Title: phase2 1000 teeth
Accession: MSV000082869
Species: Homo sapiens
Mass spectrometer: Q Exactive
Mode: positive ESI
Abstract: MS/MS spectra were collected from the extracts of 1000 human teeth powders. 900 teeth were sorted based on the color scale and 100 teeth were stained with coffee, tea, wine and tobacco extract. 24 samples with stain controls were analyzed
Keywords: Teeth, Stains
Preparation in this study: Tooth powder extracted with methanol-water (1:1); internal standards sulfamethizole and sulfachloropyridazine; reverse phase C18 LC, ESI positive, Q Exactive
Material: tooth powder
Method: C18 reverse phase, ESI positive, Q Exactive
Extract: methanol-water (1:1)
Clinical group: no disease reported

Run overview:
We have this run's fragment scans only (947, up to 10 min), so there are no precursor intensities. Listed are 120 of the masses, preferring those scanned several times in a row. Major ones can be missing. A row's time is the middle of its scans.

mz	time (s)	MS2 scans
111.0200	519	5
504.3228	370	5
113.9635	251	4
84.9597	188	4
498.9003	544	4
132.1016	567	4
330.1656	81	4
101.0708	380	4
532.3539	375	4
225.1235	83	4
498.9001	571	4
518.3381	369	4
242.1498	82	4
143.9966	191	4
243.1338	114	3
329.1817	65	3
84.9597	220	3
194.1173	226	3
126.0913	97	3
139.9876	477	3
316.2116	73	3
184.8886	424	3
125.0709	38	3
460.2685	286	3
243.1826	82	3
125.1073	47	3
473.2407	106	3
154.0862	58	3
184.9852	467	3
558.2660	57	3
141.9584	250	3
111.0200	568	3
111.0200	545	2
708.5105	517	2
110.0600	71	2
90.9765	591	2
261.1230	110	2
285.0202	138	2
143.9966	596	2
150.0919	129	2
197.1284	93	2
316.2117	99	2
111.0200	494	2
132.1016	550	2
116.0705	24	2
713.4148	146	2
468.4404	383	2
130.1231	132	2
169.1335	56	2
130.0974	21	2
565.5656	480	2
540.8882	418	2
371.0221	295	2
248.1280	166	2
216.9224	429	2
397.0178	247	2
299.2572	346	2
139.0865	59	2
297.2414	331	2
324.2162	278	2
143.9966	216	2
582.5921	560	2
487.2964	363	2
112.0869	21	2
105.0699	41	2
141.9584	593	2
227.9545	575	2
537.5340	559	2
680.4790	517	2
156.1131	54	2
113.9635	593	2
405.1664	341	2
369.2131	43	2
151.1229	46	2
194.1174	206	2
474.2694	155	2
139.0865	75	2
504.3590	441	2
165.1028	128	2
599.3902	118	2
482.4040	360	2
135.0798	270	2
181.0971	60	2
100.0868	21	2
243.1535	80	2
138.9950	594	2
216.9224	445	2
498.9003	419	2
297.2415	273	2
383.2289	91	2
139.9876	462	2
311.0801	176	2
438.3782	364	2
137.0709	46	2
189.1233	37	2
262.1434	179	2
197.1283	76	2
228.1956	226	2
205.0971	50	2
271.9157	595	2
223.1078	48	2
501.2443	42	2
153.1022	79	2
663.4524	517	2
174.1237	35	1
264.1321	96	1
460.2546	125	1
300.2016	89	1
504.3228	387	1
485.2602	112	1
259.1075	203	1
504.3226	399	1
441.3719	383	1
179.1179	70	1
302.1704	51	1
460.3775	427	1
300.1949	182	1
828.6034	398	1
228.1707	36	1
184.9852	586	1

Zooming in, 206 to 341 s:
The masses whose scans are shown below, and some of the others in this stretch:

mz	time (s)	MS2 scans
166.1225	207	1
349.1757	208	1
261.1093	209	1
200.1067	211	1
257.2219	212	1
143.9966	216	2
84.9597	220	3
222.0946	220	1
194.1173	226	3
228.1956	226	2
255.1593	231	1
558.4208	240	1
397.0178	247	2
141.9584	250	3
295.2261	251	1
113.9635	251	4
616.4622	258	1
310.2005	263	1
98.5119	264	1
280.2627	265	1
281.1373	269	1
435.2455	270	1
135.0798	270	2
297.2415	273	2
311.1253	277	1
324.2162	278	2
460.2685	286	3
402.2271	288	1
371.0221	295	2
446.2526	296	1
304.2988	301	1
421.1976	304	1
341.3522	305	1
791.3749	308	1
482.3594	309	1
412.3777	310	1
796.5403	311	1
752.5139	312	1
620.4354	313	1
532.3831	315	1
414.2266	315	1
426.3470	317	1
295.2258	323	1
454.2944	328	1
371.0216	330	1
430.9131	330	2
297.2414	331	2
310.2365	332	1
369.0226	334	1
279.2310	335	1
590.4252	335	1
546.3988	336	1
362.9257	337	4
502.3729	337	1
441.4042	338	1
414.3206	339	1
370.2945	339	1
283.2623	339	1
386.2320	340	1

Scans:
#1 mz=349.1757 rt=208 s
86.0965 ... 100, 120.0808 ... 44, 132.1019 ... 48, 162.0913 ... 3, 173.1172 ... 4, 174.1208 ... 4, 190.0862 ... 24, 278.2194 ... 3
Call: C18H25N2O5+; most likely C18H24N2O5 as [M+H]+. No structure assigned. Likely class: Carboxylic acids and derivatives.
Peak formulas, by exact mass:
- 86.0965 C5H12N+
- 120.0808 C8H10N+
- 132.1019 C6H14NO2+
- 173.1172 C9H17O3+ (C9H8N2O2 lost)
- 190.0862 C11H12NO2+ (C7H13NO3 lost)

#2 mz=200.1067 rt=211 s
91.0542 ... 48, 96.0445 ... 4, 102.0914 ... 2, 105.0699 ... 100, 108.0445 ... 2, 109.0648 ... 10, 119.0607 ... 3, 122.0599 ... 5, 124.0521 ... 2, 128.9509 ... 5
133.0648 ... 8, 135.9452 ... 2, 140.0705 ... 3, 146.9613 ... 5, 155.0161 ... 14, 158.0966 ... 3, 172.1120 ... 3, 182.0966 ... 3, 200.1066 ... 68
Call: The ion is C13H14NO+.
Peak formulas, by exact mass:
- 91.0542 C7H7+ (C6H7NO lost)
- 105.0699 C8H9+ (C5H5NO lost)
- 109.0648 C7H9O+ (C6H5N lost)
- 122.0599 C7H8NO+ (C6H6 lost)
- 133.0648 C9H9O+ (C4H5N lost)
- 200.1066 precursor

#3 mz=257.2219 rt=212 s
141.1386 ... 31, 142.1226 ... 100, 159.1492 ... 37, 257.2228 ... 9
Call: The ion is C14H29N2O2+.
Peak formulas, by exact mass:
- 141.1386 C8H17N2+ (C6H12O2 lost)
- 142.1226 C8H16NO+ (C6H13NO lost)
- 159.1492 C8H19N2O+ (C6H10O lost)
- 257.2228 precursor

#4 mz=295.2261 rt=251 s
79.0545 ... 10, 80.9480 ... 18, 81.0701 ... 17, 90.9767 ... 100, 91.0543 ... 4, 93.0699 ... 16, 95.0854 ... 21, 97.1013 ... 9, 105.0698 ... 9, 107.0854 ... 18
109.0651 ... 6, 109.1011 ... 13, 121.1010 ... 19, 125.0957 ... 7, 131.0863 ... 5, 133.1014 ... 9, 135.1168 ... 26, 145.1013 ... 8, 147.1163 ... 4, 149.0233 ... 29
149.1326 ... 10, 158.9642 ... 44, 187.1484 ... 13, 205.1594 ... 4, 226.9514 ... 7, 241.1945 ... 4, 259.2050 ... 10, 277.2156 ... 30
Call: C18H31O3+; most likely C18H30O3 as [M+H]+. No structure assigned.

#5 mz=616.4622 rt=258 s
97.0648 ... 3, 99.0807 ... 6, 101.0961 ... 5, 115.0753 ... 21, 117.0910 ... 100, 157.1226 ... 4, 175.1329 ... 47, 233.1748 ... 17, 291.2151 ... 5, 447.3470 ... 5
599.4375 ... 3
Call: [M+NH4]+ of C30H62O11: PPG (10), CC(O)COC(C)COC(C)COC(C)COC(C)COC(C)COC(C)COC(C)COC(C)COC(C)CO, or an isomer much like it. Likely class: Organooxygen compounds.
Peak formulas, by exact mass:
- 99.0807 C6H11O+
- 101.0961 C6H13O+
- 115.0753 C6H11O2+
- 117.0910 C6H13O2+
- 175.1329 C9H19O3+
- 233.1748 C12H25O4+
- 291.2151 C15H31O5+
Structure candidates for C30H62O11 [M+NH4]+, most likely first:
- 0.48 PPG (10), CC(O)COC(C)COC(C)COC(C)COC(C)COC(C)COC(C)COC(C)COC(C)COC(C)CO
- 0.10 CC(O)COC(C)COC(C)COC(C)COC(C)COCC(C)OCC(C)OCC(C)OCC(C)OCC(C)O
- 0.42 not listed

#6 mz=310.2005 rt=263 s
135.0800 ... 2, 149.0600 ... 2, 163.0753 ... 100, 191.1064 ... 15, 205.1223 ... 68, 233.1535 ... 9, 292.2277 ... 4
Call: Ion formula probably C17H28NO4+. Another ion of the same compound would help confirm this.
Peak formulas, by exact mass:
- 163.0753 C10H11O2+ (C7H17NO2 lost)
- 191.1064 C12H15O2+ (C5H13NO2 lost)
- 205.1223 C13H17O2+ (C4H11NO2 lost)
- 233.1535 C15H21O2+ (C2H7NO2 lost)

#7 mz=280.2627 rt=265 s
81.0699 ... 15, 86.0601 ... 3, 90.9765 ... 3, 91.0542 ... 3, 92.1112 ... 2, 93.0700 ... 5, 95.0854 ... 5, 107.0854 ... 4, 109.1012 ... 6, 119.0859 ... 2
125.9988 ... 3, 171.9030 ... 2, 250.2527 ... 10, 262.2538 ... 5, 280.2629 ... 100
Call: The ion is C18H34NO+.
Peak formulas, by exact mass:
- 81.0699 C6H9+ (C12H25NO lost)
- 86.0601 C4H8NO+ (C14H26 lost)
- 91.0542 C7H7+
- 93.0700 C7H9+ (C11H25NO lost)
- 95.0854 C7H11+ (C11H23NO lost)
- 107.0854 C8H11+ (C10H23NO lost)
- 109.1012 C8H13+ (C10H21NO lost)
- 119.0859 C9H11+
- 250.2527 C17H32N+ (CH2O lost)
- 262.2538 C18H32N+ (H2O lost)
- 280.2629 precursor

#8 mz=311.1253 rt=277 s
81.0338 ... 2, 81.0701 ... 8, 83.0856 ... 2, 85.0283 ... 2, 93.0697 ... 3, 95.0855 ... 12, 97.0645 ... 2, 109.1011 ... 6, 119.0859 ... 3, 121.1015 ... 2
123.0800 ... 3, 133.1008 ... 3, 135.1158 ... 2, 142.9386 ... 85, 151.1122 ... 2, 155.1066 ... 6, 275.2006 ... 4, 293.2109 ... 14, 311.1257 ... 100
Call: Low-mass fragments fit 155.1066 C9H15O2+, 109.1011 C8H13+, 95.0855 C7H11+, 81.0701 C6H9+.

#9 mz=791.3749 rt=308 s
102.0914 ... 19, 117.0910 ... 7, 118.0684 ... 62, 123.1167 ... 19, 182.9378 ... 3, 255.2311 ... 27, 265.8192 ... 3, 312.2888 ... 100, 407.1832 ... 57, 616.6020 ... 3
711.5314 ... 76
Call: Ion formula probably C46H56NaO10+. Another ion of the same compound would help confirm this. Some main peaks are unassigned, so the spectrum may be mixed.

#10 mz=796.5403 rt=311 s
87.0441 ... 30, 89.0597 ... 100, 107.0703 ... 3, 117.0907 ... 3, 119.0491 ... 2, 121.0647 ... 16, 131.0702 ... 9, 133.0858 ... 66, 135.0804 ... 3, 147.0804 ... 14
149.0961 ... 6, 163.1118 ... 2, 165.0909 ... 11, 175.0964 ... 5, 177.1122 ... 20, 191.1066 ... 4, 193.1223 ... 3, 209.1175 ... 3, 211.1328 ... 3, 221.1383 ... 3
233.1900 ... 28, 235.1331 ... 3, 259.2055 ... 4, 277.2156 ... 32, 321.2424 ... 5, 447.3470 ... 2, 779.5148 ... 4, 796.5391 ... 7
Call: C40H78NO14+; most likely C40H74O14 as [M+NH4]+. No structure assigned. Likely class: Benzene and substituted derivatives.
Peak formulas, by exact mass:
- 87.0441 C4H7O2+
- 89.0597 C4H9O2+
- 121.0647 C8H9O+
- 131.0702 C6H11O3+
- 133.0858 C6H13O3+
- 147.0804 C10H11O+
- 149.0961 C10H13O+
- 165.0909 C10H13O2+
- 175.0964 C8H15O4+
- 177.1122 C8H17O4+
- 233.1900 C16H25O+
- 259.2055 C18H27O+
- 277.2156 C18H29O2+
- 321.2424 C20H33O3+
- 796.5391 precursor
Structure candidates for C40H74O14 [M+NH4]+, most likely first:
- 0.48 Triton X-100.13, CC(C)(C)CC(C)(C)c1ccc(OCCOCCOCCOCCOCCOCCOCCOCCOCCOCCOCCOCCOCCO)cc1
- 0.15 CCCCCCCCc1ccc(OCCOCCOCCOCCOCCOCCOCCOCCOCCOCCOCCOCCOCCO)cc1
- 0.37 not listed

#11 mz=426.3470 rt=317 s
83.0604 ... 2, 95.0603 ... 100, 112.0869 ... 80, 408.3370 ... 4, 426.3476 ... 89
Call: C27H44N3O+; most likely C27H43N3O as [M+H]+. No structure assigned.
Peak formulas, by exact mass:
- 95.0603 C5H7N2+
- 112.0869 C5H10N3+
- 408.3370 C27H42N3+ (H2O lost)
- 426.3476 precursor

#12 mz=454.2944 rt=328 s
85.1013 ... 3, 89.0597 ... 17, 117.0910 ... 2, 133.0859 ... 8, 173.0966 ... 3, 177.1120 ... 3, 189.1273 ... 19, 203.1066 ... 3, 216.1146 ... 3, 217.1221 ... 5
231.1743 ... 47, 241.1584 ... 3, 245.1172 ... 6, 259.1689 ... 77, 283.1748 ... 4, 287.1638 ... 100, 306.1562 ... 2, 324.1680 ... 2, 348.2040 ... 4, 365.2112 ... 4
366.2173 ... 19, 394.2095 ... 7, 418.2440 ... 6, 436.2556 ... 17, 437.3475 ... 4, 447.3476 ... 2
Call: C28H40NO4+; most likely C28H36O4 as [M+NH4]+. No structure assigned.
Peak formulas, by exact mass:
- 189.1273 C13H17O+
- 217.1221 C14H17O2+
- 231.1743 C16H23O+
- 245.1172 C15H17O3+
- 259.1689 C17H23O2+ (C11H17NO2 lost)
- 287.1638 C18H23O3+ (C10H17NO lost)
- 365.2112 C24H29O3+ (C4H11NO lost)
- 366.2173 C24H30O3+•

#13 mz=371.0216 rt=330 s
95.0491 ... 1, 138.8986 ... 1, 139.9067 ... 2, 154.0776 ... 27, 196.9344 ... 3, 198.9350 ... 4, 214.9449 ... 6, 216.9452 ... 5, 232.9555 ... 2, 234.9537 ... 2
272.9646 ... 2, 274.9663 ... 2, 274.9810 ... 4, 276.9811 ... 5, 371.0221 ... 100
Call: Reads as inorganic or metal-containing ion.

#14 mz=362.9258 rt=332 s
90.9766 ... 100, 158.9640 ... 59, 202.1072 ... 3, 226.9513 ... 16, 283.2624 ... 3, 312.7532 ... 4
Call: Reads as salt cluster ion.

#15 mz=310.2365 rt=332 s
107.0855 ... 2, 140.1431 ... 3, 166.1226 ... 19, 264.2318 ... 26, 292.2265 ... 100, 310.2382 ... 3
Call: The ion is C18H32NO3+.
Peak formulas, by exact mass:
- 166.1226 C10H16NO+ (C8H16O2 lost)
- 264.2318 C17H30NO+ (CH2O2 lost)
- 292.2265 C18H30NO2+ (H2O lost)
- 310.2382 precursor

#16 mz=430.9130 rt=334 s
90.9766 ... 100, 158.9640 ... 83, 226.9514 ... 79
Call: Reads as salt cluster ion.

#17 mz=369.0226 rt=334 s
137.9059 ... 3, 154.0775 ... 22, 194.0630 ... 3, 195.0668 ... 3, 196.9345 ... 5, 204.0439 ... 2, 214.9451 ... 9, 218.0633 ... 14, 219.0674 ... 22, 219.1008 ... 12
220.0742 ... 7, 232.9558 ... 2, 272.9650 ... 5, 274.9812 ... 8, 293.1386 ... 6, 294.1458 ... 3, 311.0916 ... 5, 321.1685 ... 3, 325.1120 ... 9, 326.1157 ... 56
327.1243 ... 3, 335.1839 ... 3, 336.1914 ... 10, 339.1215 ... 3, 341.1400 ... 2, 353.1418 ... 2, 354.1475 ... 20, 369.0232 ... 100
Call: Reads as inorganic or metal-containing ion. A better scan would help confirm this.

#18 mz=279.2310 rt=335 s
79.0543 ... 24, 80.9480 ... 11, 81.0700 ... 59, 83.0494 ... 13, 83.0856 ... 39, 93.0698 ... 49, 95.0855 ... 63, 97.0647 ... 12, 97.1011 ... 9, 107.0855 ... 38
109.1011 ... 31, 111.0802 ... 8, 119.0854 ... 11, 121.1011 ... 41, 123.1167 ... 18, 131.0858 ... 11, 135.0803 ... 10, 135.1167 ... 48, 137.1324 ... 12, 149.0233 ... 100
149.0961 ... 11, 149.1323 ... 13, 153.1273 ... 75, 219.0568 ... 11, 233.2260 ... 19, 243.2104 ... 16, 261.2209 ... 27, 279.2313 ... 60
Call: The ion is C18H31O2+.
Peak formulas, by exact mass:
- 79.0543 C6H7+
- 81.0700 C6H9+ (C12H22O2 lost)
- 83.0494 C5H7O+ (C13H24O lost)
- 83.0856 C6H11+ (C12H20O2 lost)
- 93.0698 C7H9+ (C11H22O2 lost)
- 95.0855 C7H11+ (C11H20O2 lost)
- 97.0647 C6H9O+ (C12H22O lost)
- 97.1011 C7H13+ (C11H18O2 lost)
- 107.0855 C8H11+ (C10H20O2 lost)
- 109.1011 C8H13+ (C10H18O2 lost)
- 111.0802 C7H11O+ (C11H20O lost)
- 119.0854 C9H11+ (C9H20O2 lost)
- 121.1011 C9H13+ (C9H18O2 lost)
- 123.1167 C9H15+ (C9H16O2 lost)
- 131.0858 C10H11+
- 135.0803 C9H11O+ (C9H20O lost)
- 135.1167 C10H15+ (C8H16O2 lost)
- 137.1324 C10H17+ (C8H14O2 lost)
- 149.0961 C10H13O+ (C8H18O lost)
- 149.1323 C11H17+ (C7H14O2 lost)
- 153.1273 C10H17O+ (C8H14O lost)
- 233.2260 C17H29+ (CH2O2 lost)
- 243.2104 C18H27+ (2 H2O lost)
- 261.2209 C18H29O+ (H2O lost)
- 279.2313 precursor

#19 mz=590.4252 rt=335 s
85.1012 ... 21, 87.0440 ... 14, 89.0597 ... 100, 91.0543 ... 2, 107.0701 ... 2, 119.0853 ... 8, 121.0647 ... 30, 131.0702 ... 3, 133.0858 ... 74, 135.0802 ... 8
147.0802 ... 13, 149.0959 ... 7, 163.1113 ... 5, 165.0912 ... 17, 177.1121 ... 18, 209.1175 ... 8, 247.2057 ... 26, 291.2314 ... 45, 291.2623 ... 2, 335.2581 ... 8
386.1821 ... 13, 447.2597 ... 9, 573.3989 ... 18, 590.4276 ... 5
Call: Tentatively CCCCCCCCCc1ccc(OCCOCCOCCOCCOCCOCCOCCOCCO)cc1 or a related isomer (C31H56O9, [M+NH4]+). Likely class: Phenol ethers.
Peak formulas, by exact mass:
- 85.1012 C6H13+
- 87.0440 C4H7O2+
- 119.0853 C9H11+
- 121.0647 C8H9O+
- 135.0802 C9H11O+
- 147.0802 C10H11O+
- 149.0959 C10H13O+
- 163.1113 C11H15O+
- 165.0912 C10H13O2+
- 209.1175 C12H17O3+
- 247.2057 C17H27O+
- 291.2314 C19H31O2+
- 447.2597 C22H39O9+ (C9H21N lost)
- 573.3989 C31H57O9+ (NH3 lost)
- 590.4276 precursor
Structure candidates for C31H56O9 [M+NH4]+, most likely first:
- 0.30 CCCCCCCCCc1ccc(OCCOCCOCCOCCOCCOCCOCCOCCO)cc1
- 0.20 CCCCCCC(C)(C)c1ccc(OCCOCCOCCOCCOCCOCCOCCOCCO)cc1
- 0.50 not listed

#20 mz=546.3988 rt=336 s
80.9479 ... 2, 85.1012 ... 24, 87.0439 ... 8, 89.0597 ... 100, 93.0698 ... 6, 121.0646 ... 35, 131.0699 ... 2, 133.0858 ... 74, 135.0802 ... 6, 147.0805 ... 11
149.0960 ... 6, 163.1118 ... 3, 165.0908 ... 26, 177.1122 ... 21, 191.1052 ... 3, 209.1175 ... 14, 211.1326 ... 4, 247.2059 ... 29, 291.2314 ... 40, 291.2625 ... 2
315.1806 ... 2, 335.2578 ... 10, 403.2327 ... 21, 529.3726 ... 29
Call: Tentatively CCCCCCCCCc1ccc(OCCOCCOCCOCCOCCOCCOCCO)cc1 or a related isomer (C29H52O8, [M+NH4]+).
Peak formulas, by exact mass:
- 85.1012 C6H13+
- 87.0439 C4H7O2+
- 93.0698 C7H9+
- 121.0646 C8H9O+
- 135.0802 C9H11O+
- 147.0805 C10H11O+
- 149.0960 C10H13O+
- 165.0908 C10H13O2+
- 209.1175 C12H17O3+
- 211.1326 C12H19O3+
- 247.2059 C17H27O+
- 291.2314 C19H31O2+
- 403.2327 C20H35O8+ (C9H21N lost)
- 529.3726 C29H53O8+ (NH3 lost)
Structure candidates for C29H52O8 [M+NH4]+, most likely first:
- 0.22 CCCCCCCCCc1ccc(OCCOCCOCCOCCOCCOCCOCCO)cc1
- 0.18 CCCCCCC(C)(C)c1ccc(OCCOCCOCCOCCOCCOCCOCCO)cc1
- 0.60 not listed

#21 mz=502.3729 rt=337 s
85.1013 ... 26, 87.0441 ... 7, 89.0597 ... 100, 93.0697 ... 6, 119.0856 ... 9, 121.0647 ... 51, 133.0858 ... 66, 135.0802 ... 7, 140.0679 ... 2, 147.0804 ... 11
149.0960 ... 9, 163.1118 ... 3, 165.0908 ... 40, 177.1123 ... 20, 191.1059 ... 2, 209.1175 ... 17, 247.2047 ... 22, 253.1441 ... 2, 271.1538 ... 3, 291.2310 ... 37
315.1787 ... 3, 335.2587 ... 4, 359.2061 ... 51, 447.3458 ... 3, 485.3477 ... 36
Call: C27H52NO7+; most likely C27H48O7 as [M+NH4]+. No structure assigned.
Peak formulas, by exact mass:
- 85.1013 C6H13+
- 87.0441 C4H7O2+
- 93.0697 C7H9+
- 119.0856 C9H11+
- 121.0647 C8H9O+
- 135.0802 C9H11O+
- 147.0804 C10H11O+
- 149.0960 C10H13O+
- 165.0908 C10H13O2+
- 209.1175 C12H17O3+
- 247.2047 C17H27O+
- 359.2061 C18H31O7+ (C9H21N lost)
- 485.3477 C27H49O7+ (NH3 lost)
Structure candidates for C27H48O7 [M+NH4]+, most likely first:
- 0.21 CCCCCCC(C)(C)c1ccc(OCCOCCOCCOCCOCCOCCO)cc1
- 0.14 CCCCCCCCCc1ccc(OCCOCCOCCOCCOCCOCCO)cc1
- 0.65 not listed

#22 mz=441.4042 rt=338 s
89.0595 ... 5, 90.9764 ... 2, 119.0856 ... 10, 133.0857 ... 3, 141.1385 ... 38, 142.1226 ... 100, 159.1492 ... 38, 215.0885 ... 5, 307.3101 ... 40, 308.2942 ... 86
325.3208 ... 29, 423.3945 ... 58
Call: Tentatively N-[2-(hexanoylamino)ethyl]-12-hydroxyoctadecanamide, CCCCCCC(O)CCCCCCCCCCC(=O)NCCNC(=O)CCCCC or a related isomer (C26H52N2O3, [M+H]+).
Peak formulas, by exact mass:
- 119.0856 C9H11+
- 141.1385 C8H17N2+
- 142.1226 C8H16NO+
- 159.1492 C8H19N2O+
- 307.3101 C20H39N2+ (C6H14O3 lost)
- 308.2942 C20H38NO+ (C6H15NO2 lost)
- 325.3208 C20H41N2O+ (C6H12O2 lost)
- 423.3945 C26H51N2O2+ (H2O lost)

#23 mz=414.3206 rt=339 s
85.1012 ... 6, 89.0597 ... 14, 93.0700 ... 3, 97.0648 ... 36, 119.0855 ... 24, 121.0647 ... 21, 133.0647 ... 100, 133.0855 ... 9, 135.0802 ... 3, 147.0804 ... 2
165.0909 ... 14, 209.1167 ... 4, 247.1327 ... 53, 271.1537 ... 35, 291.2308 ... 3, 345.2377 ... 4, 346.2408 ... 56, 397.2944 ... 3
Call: C23H44NO5+; most likely C23H40O5 as [M+NH4]+. No structure assigned. Likely class: Phenol ethers.
Peak formulas, by exact mass:
- 85.1012 C6H13+
- 97.0648 C6H9O+
- 119.0855 C9H11+
- 121.0647 C8H9O+
- 133.0647 C9H9O+
- 165.0909 C10H13O2+
- 209.1167 C12H17O3+
- 271.1537 C14H23O5+ (C9H21N lost)
Structure candidates for C23H40O5 [M+NH4]+, most likely first:
- 0.28 nonoxynol 4, CCCCCCCCCc1ccc(OCCOCCOCCOCCO)cc1
- 0.24 CCCCCCC(C)(C)c1ccc(OCCOCCOCCOCCO)cc1
- 0.48 not listed

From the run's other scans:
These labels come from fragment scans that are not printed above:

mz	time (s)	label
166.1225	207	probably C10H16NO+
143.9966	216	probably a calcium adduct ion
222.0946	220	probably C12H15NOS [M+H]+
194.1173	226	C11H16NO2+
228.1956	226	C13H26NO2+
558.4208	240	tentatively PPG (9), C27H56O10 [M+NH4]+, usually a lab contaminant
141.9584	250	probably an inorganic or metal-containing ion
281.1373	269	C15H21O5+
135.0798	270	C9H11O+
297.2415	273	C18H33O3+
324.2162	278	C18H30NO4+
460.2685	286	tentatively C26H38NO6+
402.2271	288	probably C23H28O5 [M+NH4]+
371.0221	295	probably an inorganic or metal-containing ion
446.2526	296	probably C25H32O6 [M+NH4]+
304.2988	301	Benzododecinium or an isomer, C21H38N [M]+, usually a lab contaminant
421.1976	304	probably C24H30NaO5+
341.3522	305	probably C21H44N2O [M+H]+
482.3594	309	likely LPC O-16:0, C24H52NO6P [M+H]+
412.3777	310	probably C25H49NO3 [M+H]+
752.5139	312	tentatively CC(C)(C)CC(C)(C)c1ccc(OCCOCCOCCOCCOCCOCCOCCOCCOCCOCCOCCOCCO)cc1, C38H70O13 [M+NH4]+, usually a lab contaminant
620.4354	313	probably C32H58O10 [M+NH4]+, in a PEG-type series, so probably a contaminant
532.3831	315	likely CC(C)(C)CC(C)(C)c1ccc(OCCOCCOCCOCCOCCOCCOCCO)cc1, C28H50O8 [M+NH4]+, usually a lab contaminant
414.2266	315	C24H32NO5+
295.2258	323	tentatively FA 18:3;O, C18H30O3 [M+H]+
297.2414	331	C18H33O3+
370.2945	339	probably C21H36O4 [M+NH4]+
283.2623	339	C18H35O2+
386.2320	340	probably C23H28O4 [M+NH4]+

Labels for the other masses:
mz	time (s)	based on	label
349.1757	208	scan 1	probably C18H24N2O5 [M+H]+
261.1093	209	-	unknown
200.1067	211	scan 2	C13H14NO+
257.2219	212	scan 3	C14H29N2O2+
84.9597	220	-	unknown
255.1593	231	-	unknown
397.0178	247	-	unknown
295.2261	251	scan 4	probably C18H30O3 [M+H]+
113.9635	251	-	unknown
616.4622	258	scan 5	PPG (10) or an isomer, C30H62O11 [M+NH4]+, usually a lab contaminant
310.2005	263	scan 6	tentatively C17H28NO4+
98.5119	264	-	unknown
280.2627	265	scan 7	C18H34NO+
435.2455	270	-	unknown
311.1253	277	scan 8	unknown
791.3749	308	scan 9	tentatively C46H56NaO10+ (the spectrum may be mixed)
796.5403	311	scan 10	probably C40H74O14 [M+NH4]+, in a PEG-type series, so probably a contaminant
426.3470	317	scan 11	probably C27H43N3O [M+H]+
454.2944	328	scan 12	probably C28H36O4 [M+NH4]+
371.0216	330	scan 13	probably an inorganic or metal-containing ion
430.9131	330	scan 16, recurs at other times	probably a salt cluster ion (perhaps background, or a peak's tail)
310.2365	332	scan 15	C18H32NO3+
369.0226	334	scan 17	probably an inorganic or metal-containing ion
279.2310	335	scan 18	C18H31O2+
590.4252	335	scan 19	tentatively CCCCCCCCCc1ccc(OCCOCCOCCOCCOCCOCCOCCOCCO)cc1 or an isomer, C31H56O9 [M+NH4]+, usually a lab contaminant
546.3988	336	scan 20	tentatively CCCCCCCCCc1ccc(OCCOCCOCCOCCOCCOCCOCCO)cc1 or an isomer, C29H52O8 [M+NH4]+, usually a lab contaminant
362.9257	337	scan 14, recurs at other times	probably a salt cluster ion (perhaps background, or a peak's tail)
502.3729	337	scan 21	probably C27H48O7 [M+NH4]+
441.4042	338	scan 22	tentatively N-[2-(hexanoylamino)ethyl]-12-hydroxyoctadecanamide or an isomer, C26H52N2O3 [M+H]+
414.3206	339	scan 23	probably C23H40O5 [M+NH4]+